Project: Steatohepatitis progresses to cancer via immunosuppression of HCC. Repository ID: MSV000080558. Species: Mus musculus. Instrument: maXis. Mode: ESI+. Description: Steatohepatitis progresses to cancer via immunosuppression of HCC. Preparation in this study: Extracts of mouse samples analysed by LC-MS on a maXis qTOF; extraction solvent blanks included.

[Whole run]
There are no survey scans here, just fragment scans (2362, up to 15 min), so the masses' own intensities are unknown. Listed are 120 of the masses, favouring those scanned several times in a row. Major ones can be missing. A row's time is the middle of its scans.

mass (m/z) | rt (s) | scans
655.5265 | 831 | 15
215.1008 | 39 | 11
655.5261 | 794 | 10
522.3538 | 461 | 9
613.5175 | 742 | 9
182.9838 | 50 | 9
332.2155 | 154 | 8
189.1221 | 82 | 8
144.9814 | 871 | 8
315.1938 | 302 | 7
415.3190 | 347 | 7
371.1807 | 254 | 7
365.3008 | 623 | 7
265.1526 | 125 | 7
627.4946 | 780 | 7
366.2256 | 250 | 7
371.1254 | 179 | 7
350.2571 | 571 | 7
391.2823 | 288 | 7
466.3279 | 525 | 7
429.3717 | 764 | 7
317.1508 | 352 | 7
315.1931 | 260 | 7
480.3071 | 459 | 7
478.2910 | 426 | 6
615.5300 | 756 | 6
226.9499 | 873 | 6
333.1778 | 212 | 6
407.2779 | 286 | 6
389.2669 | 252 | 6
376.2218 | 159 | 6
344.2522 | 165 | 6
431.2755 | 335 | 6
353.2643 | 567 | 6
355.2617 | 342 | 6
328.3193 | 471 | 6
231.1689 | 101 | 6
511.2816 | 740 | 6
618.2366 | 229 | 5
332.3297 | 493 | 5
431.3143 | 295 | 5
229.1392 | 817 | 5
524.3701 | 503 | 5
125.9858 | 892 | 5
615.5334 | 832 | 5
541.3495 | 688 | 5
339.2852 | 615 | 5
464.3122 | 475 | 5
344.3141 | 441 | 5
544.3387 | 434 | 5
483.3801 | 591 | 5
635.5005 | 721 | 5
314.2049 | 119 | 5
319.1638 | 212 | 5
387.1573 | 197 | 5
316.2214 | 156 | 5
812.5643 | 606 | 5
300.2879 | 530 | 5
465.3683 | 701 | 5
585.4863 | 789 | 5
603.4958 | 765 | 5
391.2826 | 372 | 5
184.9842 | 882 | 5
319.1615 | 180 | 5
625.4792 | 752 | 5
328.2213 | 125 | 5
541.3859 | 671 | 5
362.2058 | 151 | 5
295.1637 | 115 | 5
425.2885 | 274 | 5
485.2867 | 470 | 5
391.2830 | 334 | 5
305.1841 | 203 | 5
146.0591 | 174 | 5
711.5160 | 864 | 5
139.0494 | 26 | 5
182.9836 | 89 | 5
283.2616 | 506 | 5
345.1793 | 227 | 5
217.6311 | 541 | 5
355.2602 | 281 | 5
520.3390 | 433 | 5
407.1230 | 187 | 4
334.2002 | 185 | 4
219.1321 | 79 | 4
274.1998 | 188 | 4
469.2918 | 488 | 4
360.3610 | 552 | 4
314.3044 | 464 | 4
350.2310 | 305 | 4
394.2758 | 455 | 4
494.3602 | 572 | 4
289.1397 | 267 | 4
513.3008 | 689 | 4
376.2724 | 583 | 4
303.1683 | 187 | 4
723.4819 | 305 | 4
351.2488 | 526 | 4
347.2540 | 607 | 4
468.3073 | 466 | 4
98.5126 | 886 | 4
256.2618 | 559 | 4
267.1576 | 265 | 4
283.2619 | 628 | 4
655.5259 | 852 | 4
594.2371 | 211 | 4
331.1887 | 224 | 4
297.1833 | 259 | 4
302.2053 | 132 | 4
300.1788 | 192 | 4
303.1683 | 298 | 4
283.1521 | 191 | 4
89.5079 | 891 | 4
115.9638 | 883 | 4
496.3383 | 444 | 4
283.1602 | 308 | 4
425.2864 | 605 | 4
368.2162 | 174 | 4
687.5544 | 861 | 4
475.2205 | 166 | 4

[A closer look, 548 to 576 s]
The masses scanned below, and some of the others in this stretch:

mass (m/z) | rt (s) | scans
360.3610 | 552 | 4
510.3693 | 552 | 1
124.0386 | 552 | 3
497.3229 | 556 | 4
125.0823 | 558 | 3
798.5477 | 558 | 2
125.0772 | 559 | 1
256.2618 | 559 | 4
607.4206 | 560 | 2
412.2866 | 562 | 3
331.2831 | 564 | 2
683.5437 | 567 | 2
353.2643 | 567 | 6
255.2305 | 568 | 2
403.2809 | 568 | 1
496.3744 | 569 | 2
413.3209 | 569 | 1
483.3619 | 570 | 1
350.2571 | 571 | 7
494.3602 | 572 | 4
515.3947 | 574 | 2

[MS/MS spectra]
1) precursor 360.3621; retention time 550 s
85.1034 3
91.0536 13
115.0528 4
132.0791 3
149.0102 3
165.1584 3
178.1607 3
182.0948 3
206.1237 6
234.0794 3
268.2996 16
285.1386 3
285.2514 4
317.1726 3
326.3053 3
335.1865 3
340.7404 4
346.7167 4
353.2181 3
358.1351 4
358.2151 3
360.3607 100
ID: Tentatively Cetalkonium, CCCCCCCCCCCCCCCC[N+](C)(C)Cc1ccccc1 or a related isomer (C25H46N, [M]+).

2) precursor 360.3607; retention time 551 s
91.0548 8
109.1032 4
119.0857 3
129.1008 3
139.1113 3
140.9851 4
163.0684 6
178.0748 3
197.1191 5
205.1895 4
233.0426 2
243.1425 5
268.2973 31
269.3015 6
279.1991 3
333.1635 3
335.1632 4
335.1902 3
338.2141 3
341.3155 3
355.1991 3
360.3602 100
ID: Tentatively Cetalkonium, CCCCCCCCCCCCCCCC[N+](C)(C)Cc1ccccc1 or a related isomer (C25H46N, [M]+).

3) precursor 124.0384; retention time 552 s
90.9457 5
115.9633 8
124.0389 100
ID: Best ion formula, uncertain: C6H6NO2+. This scan alone may not settle the call.

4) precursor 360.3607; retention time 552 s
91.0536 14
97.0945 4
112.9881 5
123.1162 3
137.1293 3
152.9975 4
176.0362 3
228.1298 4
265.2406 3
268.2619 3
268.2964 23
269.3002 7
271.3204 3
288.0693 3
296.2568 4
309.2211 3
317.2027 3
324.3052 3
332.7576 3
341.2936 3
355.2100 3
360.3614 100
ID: Best ion formula, uncertain: C25H46N+.

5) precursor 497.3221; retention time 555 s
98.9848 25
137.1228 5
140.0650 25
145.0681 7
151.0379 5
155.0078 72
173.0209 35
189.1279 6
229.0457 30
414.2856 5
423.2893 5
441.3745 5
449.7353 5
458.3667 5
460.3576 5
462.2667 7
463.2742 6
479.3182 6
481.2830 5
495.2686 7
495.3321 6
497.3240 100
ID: Best ion formula, uncertain: C24H50O8P+. This scan alone may not settle the call.

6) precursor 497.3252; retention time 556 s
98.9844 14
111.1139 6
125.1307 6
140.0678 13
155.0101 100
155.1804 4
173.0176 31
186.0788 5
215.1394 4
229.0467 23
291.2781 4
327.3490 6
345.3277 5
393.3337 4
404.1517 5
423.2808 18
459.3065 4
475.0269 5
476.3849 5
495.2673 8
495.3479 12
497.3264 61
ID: Tentatively the lipid LPG O-18:1 (C24H49O8P, [M+H]+).
Fragment ions: 497.3264 C24H50O8P+ (precursor) | 459.3065 C21H48O8P+ (loss of C3H2) | 229.0467 C6H14O7P+ | 155.1804 C11H23+ | 155.0101 C3H8O5P+ | 125.1307 C9H17+ | 98.9844 H4O4P+

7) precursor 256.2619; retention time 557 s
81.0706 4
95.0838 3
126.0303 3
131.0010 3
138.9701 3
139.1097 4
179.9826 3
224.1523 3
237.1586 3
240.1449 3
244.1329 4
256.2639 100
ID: Best ion formula, uncertain: C16H34NO+. This scan alone may not settle the call.

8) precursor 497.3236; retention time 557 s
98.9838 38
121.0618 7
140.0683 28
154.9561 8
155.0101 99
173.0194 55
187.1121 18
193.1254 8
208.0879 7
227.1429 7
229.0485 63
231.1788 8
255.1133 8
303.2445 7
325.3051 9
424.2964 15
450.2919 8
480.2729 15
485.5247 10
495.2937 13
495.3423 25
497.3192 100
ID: Tentatively the lipid LPG O-18:1 (C24H49O8P, [M+H]+).
Fragment ions: 497.3192 C24H50O8P+ (precursor) | 255.1133 C13H20O3P+ | 187.1121 C13H15O+ | 173.0194 C3H10O6P+ | 155.0101 C3H8O5P+ | 98.9838 H4O4P+

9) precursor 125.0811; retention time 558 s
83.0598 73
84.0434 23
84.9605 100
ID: The ion is C5H9N4+. This scan alone may not settle the call.

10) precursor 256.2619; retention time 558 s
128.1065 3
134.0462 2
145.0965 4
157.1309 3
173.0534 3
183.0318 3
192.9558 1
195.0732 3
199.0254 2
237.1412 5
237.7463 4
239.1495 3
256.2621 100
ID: The ion is C16H34NO+. This scan alone may not settle the call.

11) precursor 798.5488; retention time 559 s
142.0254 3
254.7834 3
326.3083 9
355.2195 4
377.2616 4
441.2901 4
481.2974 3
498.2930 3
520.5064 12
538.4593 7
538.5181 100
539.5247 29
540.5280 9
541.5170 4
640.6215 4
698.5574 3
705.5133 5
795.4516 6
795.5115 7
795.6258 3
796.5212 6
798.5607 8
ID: Tentatively the lipid PI-Cer 34:0;O3 (C40H80NO12P, [M+H]+).
Fragment ions: 538.5181 C34H68NO3+ | 538.4593 C29H65NO5P+ | 520.5064 C34H66NO2+

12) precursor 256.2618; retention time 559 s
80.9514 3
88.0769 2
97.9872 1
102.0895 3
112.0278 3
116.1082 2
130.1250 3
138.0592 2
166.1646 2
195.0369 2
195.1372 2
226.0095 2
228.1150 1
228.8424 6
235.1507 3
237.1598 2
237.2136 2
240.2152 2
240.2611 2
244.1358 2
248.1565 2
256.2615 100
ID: Best ion formula, uncertain: C16H34NO+. This scan alone may not settle the call.

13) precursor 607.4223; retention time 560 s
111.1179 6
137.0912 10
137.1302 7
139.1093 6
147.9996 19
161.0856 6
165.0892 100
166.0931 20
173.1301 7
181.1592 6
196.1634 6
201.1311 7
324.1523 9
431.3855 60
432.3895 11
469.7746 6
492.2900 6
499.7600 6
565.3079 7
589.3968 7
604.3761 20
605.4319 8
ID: Best ion formula, uncertain: C35H59O8+.
Fragment ions: 431.3855 C29H51O2+ | 181.1592 C12H21O+ | 165.0892 C10H13O2+ | 111.1179 C8H15+

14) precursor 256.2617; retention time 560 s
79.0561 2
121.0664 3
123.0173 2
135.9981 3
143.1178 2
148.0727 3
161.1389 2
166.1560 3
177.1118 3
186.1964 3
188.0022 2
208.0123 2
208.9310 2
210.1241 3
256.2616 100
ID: Best ion formula, uncertain: C16H34NO+. This scan alone may not settle the call.

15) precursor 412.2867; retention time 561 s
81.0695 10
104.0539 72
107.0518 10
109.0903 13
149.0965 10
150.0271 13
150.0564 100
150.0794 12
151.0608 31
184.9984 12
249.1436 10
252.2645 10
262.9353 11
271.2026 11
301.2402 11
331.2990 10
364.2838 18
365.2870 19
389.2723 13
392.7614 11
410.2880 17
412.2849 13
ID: Tentatively the lipid FA 18:2 amide of methionine (C23H41NO3S, [M+H]+).
Fragment ions: 412.2849 C23H42NO3S+ (precursor) | 364.2838 C22H38NO3+ (loss of CH4S) | 331.2990 C23H39O+ (loss of H3NO2S) | 150.0564 C8H8NO2+ | 149.0965 C10H13O+ | 107.0518 C4H11OS+ | 104.0539 C4H10NS+ | 81.0695 C6H9+

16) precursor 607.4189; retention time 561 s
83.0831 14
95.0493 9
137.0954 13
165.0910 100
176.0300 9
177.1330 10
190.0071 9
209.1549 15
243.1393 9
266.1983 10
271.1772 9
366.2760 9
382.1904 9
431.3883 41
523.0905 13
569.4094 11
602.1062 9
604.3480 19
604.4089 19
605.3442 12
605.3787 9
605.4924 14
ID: Best ion formula, uncertain: C35H59O8+.
Fragment ions: 569.4094 C32H57O8+ (loss of C3H2) | 431.3883 C29H51O2+ | 243.1393 C16H19O2+ | 209.1549 C13H21O2+ | 165.0910 C10H13O2+ | 137.0954 C9H13O+ | 95.0493 C6H7O+

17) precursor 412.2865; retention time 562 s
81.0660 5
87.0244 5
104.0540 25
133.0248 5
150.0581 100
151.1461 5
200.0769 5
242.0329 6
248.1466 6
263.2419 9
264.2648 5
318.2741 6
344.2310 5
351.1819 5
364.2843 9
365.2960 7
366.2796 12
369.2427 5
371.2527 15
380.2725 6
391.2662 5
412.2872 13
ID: Tentatively the lipid FA 18:2 amide of methionine (C23H41NO3S, [M+H]+).
Fragment ions: 412.2872 C23H42NO3S+ (precursor) | 369.2427 C21H37O3S+ (loss of C2H5N) | 366.2796 C22H40NOS+ (loss of CH2O2) | 364.2843 C22H38NO3+ (loss of CH4S) | 150.0581 C5H12NO2S+ | 104.0540 C4H10NS+

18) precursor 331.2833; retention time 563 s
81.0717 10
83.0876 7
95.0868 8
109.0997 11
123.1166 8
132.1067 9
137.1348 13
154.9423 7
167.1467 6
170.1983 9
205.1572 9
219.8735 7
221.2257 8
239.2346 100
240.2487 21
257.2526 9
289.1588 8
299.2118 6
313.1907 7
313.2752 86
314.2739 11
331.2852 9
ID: C19H39O4+; most likely C19H38O4 as [M+H]+. No structure assigned.
Fragment ions: 331.2852 C19H39O4+ (precursor) | 313.2752 C19H37O3+ (loss of H2O) | 239.2346 C16H31O+ (loss of C3H8O3) | 221.2257 C16H29+ | 123.1166 C9H15+ | 109.0997 C8H13+ | 95.0868 C7H11+

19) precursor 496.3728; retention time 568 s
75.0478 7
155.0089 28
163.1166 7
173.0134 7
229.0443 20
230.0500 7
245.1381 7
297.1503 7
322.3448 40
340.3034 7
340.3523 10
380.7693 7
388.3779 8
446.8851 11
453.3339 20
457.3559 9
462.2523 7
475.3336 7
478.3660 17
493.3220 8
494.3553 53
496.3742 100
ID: Best ion formula, uncertain: C25H55NO6P+. This scan alone may not settle the call.

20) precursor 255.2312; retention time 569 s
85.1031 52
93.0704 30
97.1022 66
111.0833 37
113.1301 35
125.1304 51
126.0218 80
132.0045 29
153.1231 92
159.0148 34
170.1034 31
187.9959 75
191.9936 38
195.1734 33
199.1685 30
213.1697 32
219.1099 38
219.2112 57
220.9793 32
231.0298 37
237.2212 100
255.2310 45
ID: Best ion formula, uncertain: C16H31O2+. Much of the strong signal is not assigned to this ion.

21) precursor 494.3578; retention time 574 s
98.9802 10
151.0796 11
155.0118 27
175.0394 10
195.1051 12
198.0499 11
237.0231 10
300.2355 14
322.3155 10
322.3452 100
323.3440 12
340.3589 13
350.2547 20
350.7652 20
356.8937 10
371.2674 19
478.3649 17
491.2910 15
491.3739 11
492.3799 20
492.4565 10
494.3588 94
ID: The ion is C25H53NO6P+. This scan alone may not settle the call.

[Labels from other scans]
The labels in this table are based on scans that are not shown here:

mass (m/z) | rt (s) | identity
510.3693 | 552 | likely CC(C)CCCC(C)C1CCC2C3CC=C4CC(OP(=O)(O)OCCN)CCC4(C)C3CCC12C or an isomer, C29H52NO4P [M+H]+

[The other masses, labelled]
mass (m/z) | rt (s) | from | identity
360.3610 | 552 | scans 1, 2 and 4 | tentatively Cetalkonium or an isomer, C25H46N [M]+, usually a lab contaminant
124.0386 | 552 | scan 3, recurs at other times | tentatively C6H6NO2+ (perhaps background, or a peak's tail)
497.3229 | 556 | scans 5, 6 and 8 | tentatively LPG O-18:1, C24H49O8P [M+H]+
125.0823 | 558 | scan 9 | probably C5H9N4+
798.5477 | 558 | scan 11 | tentatively PI-Cer 34:0;O3, C40H80NO12P [M+H]+
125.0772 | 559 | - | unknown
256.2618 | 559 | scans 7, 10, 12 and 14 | tentatively C16H34NO+
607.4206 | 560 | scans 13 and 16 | tentatively C35H59O8+
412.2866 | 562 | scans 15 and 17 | tentatively FA 18:2 amide of methionine, C23H41NO3S [M+H]+
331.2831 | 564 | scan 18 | probably C19H38O4 [M+H]+
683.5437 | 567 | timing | probably [2M+Na]+ of the molecule that gives 331.2831 (C19H38O4)
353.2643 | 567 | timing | probably [M+Na]+ of the molecule that gives 331.2831 (C19H38O4)
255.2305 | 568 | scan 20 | tentatively C16H31O2+ (the spectrum may be mixed)
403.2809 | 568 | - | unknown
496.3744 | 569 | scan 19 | tentatively C25H55NO6P+
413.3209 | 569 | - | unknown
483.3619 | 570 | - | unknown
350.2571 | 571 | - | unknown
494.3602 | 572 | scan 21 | probably C25H53NO6P+
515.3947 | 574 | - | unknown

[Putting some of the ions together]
- At 564 s, 3 masses probably come from one molecule, C19H38O4: 331.2831 [M+H]+, 353.2643 [M+Na]+ and 683.5437 [2M+Na]+.